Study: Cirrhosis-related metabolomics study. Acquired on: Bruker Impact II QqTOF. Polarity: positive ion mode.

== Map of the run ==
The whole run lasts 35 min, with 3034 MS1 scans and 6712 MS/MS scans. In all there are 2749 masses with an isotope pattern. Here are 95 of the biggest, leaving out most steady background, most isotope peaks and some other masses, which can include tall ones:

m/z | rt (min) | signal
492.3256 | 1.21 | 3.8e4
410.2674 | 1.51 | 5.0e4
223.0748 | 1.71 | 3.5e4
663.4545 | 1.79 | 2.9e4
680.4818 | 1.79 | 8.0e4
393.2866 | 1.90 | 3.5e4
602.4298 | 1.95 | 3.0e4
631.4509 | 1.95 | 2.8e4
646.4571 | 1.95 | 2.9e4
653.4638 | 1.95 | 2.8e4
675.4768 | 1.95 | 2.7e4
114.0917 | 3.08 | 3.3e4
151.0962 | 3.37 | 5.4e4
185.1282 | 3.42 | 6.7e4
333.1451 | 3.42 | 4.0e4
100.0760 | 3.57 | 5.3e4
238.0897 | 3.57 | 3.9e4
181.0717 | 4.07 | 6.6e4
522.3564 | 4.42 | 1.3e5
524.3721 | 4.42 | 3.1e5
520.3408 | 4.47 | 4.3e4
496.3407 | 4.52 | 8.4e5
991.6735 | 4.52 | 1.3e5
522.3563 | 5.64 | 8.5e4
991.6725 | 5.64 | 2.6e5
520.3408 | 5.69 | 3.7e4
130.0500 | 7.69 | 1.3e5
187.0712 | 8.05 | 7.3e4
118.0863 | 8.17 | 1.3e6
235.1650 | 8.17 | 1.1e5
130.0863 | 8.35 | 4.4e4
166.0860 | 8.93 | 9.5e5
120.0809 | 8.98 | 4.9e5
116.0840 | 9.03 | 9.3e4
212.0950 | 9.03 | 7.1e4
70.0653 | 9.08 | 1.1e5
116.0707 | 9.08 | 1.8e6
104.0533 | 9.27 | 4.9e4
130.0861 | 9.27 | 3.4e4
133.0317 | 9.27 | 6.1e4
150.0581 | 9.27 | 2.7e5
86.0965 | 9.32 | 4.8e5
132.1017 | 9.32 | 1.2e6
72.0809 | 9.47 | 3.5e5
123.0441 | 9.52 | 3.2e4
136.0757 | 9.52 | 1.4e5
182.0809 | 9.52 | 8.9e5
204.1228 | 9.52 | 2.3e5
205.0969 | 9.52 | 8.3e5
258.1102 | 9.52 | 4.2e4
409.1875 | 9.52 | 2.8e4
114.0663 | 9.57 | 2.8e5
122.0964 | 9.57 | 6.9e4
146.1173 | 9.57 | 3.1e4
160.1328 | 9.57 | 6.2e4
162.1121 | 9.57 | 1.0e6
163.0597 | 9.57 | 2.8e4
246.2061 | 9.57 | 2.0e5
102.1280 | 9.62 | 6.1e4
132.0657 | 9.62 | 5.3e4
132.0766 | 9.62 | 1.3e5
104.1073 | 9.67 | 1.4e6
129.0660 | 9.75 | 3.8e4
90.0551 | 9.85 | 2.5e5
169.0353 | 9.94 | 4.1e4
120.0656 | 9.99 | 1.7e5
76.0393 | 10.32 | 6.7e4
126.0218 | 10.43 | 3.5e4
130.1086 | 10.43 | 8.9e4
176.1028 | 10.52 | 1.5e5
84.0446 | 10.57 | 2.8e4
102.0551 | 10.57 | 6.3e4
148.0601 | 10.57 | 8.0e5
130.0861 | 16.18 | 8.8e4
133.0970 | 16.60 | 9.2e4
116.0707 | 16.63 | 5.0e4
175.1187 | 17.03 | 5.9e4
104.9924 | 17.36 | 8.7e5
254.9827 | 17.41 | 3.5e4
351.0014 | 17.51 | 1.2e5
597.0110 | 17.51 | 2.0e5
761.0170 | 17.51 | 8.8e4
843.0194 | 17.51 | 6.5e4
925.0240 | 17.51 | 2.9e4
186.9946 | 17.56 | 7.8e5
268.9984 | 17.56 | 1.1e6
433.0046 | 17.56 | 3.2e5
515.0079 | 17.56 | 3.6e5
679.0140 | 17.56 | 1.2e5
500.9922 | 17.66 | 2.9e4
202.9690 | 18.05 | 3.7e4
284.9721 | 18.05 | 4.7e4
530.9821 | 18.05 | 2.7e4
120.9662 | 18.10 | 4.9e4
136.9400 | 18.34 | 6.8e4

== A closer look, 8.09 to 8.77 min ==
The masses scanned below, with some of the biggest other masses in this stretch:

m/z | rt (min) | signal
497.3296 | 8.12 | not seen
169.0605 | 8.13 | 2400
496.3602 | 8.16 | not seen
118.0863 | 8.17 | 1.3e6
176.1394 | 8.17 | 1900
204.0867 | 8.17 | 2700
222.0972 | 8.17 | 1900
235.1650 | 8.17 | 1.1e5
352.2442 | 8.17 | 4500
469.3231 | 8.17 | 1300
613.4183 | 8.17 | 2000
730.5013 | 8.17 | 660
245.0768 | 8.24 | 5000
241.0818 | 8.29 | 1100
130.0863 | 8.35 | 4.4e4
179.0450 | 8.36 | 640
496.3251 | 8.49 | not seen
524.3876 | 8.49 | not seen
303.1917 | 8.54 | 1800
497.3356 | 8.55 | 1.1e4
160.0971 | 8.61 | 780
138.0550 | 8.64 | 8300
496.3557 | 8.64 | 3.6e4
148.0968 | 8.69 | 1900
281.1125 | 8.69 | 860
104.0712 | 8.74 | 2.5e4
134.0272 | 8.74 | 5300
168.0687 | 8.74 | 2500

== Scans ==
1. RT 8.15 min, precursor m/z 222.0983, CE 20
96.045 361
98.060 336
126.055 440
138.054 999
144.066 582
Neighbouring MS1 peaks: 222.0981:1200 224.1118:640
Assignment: N-acetylglucosamine, CC(=O)NC1C(O)OC(CO)C(O)C1O or a close isomer (C8H15NO6, [M+H]+). Estimated probability 0.91. Class: Organooxygen compounds.
Annotated peaks:
  96.045 = C5H6NO+
  98.060 = C5H8NO+
  126.055 = C6H8NO2+
  138.054 = C7H8NO2+
  144.066 = C6H10NO3+ loss of C2H6O3
Chance of each structure for C8H15NO6 [M+H]+:
  N-acetylglucosamine, CC(=O)NC1C(O)OC(CO)C(O)C1O (0.23)
  N-Acetyl-D-Mannosamine, CC(=O)NC(C=O)C(O)C(O)C(O)CO (0.12)
  CC(=O)NC1(O)CC(O)OC(CO)C1O (0.05)
  something else (0.60)

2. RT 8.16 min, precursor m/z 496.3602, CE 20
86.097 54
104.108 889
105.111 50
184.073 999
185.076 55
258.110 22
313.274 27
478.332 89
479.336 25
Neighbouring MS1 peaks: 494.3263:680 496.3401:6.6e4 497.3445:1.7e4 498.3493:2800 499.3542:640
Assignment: By mass alone: 104.108 C5H14NO+, 86.097 C5H12N+. Possible markers: 104.108 (choline). Candidate ion formulas, none certain: C26H51NNaO6+ 0.19.

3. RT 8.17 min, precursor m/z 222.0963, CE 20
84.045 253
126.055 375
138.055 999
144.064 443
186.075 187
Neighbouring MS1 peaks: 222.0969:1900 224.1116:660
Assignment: Neutral formula C8H15NO6 ([M+H]+); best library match N-acetylglucosamine, SMILES OC1OC(CO)C(O)C(O)C1NC(C)=O. Alternative with the same formula: N-Acetyl-D-Mannosamine (CC(O)=NC(C=O)C(O)C(O)C(O)CO). (Organic oxygen compounds > Organooxygen compounds).
Annotated peaks:
  84.045 = C4H6NO+
  126.055 = C6H8NO2+
  138.055 = C7H8NO2+
  144.064 = C6H10NO3+ loss of C2H6O3
  186.075 = C8H12NO4+ loss of 2 H2O

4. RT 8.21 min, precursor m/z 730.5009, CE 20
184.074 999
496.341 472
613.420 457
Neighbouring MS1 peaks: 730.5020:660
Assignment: A weak lead: PS 33:1, C39H74NO10P, [M+H-H2O]+. Estimated probability 0.68.
Annotated peaks:
  184.074 = C5H15NO4P+
  496.341 = C24H51NO7P+
  613.420 = C34H62O7P+

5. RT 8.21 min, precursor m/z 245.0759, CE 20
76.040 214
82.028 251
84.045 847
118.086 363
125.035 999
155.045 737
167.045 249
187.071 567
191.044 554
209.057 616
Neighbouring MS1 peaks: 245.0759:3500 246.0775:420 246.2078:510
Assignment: Likely Pseudouridine, O=c1[nH]cc(C2OC(CO)C(O)C2O)c(=O)[nH]1 (C9H12N2O6, [M+H]+). Estimated probability 0.86.
Annotated peaks:
  76.040 = C2H6NO2+
  82.028 = C4H4NO+
  84.045 = C4H6NO+
  125.035 = C5H5N2O2+
  155.045 = C6H7N2O3+ loss of C3H6O3
  167.045 = C7H7N2O3+ loss of C2H6O3
  187.071 = C7H11N2O4+ loss of C2H2O2
  191.044 = C9H7N2O3+ loss of 3 H2O
  209.057 = C9H9N2O4+ loss of 2 H2O
Chance of each structure for C9H12N2O6 [M+H]+:
  Pseudouridine, O=c1[nH]cc(C2OC(CO)C(O)C2O)c(=O)[nH]1 (0.86)
  5-(3,4,5-trihydroxyoxan-2-yl)-1H-pyrimidine-2,4-dione, O=c1[nH]cc(C2OCC(O)C(O)C2O)c(=O)[nH]1 (0.04)
  something else (0.10)

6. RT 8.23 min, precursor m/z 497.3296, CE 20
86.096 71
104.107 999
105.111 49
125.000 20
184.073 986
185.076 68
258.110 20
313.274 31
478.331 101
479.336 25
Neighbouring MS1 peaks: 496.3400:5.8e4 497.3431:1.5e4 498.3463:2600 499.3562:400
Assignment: Ion formula probably C23H50N2O7P+. Another ion of the same compound would help confirm this. Estimated probability 0.56.
Annotated peaks:
  86.096 = C5H12N+
  104.107 = C5H14NO+
  184.073 = C5H15NO4P+

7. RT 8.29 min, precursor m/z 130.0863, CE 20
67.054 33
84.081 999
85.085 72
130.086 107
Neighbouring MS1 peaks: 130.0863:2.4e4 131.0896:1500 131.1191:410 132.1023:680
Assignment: Ion C6H12NO2+, likely [M+H]+ of C6H11NO2; structure open. Estimated probability 0.98. Class: Carboxylic acids and derivatives.
Annotated peaks:
  84.081 = C5H10N+ loss of CH2O2
  130.086 = C6H12NO2+ precursor
Chance of each structure for C6H11NO2 [M+H]+:
  cycloleucine, NC1(C(=O)O)CCCC1 (0.16)
  Pipecolic acid, O=C(O)C1CCCCN1 (0.06)
  4-Methyl-2-pyroolidine carboxylic acid, CC1CNC(C(=O)O)C1 (0.06)
  something else (0.72)

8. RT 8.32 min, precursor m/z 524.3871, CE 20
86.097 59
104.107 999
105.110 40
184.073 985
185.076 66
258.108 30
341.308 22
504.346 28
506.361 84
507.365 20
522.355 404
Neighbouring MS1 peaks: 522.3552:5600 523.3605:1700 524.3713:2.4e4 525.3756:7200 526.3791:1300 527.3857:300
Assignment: By mass alone: 104.107 C5H14NO+, 86.097 C5H12N+. Possible markers: 104.107 (choline).

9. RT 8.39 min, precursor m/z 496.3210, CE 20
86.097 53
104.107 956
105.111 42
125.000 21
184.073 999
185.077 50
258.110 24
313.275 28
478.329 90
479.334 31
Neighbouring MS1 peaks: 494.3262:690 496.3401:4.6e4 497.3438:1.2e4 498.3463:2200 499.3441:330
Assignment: By mass alone: 104.107 C5H14NO+, 86.097 C5H12N+. Possible markers: 104.107 (choline). Candidate ion formulas, none certain: C26H46N3O4S+ 0.09.

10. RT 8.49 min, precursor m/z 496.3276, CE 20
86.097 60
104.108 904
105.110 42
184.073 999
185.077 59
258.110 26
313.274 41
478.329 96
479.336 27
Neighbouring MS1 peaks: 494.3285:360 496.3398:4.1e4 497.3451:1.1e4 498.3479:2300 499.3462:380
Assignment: By mass alone: 104.108 C5H14NO+, 86.097 C5H12N+. Possible markers: 104.108 (choline).

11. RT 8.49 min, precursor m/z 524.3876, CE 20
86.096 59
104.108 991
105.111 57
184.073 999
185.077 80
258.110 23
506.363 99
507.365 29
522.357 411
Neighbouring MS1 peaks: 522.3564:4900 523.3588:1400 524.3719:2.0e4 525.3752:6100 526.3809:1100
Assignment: By mass alone: 104.108 C5H14NO+, 86.096 C5H12N+. Possible markers: 104.108 (choline).

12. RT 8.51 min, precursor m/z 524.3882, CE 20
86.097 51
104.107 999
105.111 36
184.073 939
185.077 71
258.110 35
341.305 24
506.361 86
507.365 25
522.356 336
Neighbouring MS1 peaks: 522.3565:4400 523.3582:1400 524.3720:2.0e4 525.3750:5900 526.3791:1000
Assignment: By mass alone: 104.107 C5H14NO+, 86.097 C5H12N+. Possible markers: 104.107 (choline).

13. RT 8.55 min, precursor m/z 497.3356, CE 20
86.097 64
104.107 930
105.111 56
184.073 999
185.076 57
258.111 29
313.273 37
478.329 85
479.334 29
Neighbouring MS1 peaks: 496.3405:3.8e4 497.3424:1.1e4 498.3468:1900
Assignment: By mass alone: 104.107 C5H14NO+, 86.097 C5H12N+. Possible markers: 104.107 (choline). Candidate ion formulas, none certain: C30H45N2O4+ 0.19; C23H50N2O7P+ 0.11.

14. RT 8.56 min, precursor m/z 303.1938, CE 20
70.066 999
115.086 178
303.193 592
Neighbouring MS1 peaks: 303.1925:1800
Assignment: Ion C14H27N2O5+, likely [M+H]+ of C14H26N2O5; structure open. Estimated probability 0.92. Class: Carboxylic acids and derivatives. A better scan would help confirm this.
Annotated peaks:
  70.066 = C4H8N+
  115.086 = C5H11N2O+
  303.193 = C14H27N2O5+ precursor
Chance of each structure for C14H26N2O5 [M+H]+:
  9-[[(1S)-4-amino-1-carboxybutyl]amino]-9-oxononanoic acid, NCCCC(NC(=O)CCCCCCCC(=O)O)C(=O)O (0.47)
  something else (0.53)

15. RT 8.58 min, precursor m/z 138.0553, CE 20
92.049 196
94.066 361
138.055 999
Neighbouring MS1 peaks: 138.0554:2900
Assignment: Composition C7H8NO2+; not identified further. Estimated probability 1.00.
Annotated peaks:
  92.049 = C6H6N+ loss of CH2O2
  94.066 = C6H8N+ loss of CO2
  138.055 = C7H8NO2+ precursor

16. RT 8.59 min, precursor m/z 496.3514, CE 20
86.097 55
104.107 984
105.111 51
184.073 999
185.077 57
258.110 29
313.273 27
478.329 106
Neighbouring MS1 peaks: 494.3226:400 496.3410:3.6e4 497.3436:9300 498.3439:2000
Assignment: By mass alone: 104.107 C5H14NO+, 86.097 C5H12N+. Possible markers: 104.107 (choline). Candidate ion formulas, none certain: C30H46N3O3+ 0.11.

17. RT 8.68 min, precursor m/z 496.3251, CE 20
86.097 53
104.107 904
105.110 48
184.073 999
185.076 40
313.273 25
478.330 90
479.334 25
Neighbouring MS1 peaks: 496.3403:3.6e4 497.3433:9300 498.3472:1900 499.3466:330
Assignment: By mass alone: 104.107 C5H14NO+, 86.097 C5H12N+. Possible markers: 104.107 (choline).

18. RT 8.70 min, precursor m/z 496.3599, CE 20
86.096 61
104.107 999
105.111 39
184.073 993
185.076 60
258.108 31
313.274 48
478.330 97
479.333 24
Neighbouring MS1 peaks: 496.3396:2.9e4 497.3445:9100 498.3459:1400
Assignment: By mass alone: 104.107 C5H14NO+, 86.096 C5H12N+. Possible markers: 104.107 (choline).

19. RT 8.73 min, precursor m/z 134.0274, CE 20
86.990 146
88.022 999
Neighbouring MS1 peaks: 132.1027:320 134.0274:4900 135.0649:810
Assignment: Composition C4H8NO2S+; not identified further. Estimated probability 0.99. Class: Carboxylic acids and derivatives.
Annotated peaks:
  86.990 = C3H3OS+ loss of CH5NO
  88.022 = C3H6NS+ loss of CH2O2
Chance of each structure for C4H7NO2S [M+H]+:
  Thiazolidine-4-carboxylic acid, O=C(O)C1CSCN1 (0.11)
  something else (0.89)

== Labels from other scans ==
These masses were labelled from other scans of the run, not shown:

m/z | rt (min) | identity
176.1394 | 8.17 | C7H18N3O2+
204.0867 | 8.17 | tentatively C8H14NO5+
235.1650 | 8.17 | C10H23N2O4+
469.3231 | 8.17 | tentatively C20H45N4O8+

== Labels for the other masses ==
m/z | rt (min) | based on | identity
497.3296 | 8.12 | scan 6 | tentatively C23H50N2O7P+ (not in the survey scan, so doubtful)
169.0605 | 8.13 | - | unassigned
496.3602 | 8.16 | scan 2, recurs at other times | unassigned (perhaps background, or a peak's tail)
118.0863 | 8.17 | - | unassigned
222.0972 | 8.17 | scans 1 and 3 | N-acetylglucosamine or an isomer, C8H15NO6 [M+H]+
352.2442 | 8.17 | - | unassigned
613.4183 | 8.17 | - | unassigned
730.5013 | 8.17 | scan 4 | tentatively PS 33:1, C39H74NO10P [M+H-H2O]+
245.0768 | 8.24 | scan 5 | likely Pseudouridine, C9H12N2O6 [M+H]+
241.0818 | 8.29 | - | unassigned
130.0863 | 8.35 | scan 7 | probably C6H11NO2 [M+H]+
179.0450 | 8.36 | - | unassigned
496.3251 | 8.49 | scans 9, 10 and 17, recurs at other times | unassigned (perhaps background, or a peak's tail)
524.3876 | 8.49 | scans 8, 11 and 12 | unassigned
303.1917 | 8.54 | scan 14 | probably C14H26N2O5 [M+H]+
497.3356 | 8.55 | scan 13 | unassigned
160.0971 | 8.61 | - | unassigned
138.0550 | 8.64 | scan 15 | C7H8NO2+
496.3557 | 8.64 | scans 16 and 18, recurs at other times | unassigned (perhaps background, or a peak's tail)
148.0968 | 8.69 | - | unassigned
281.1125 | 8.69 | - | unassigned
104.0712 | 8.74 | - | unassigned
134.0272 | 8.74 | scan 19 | C4H8NO2S+
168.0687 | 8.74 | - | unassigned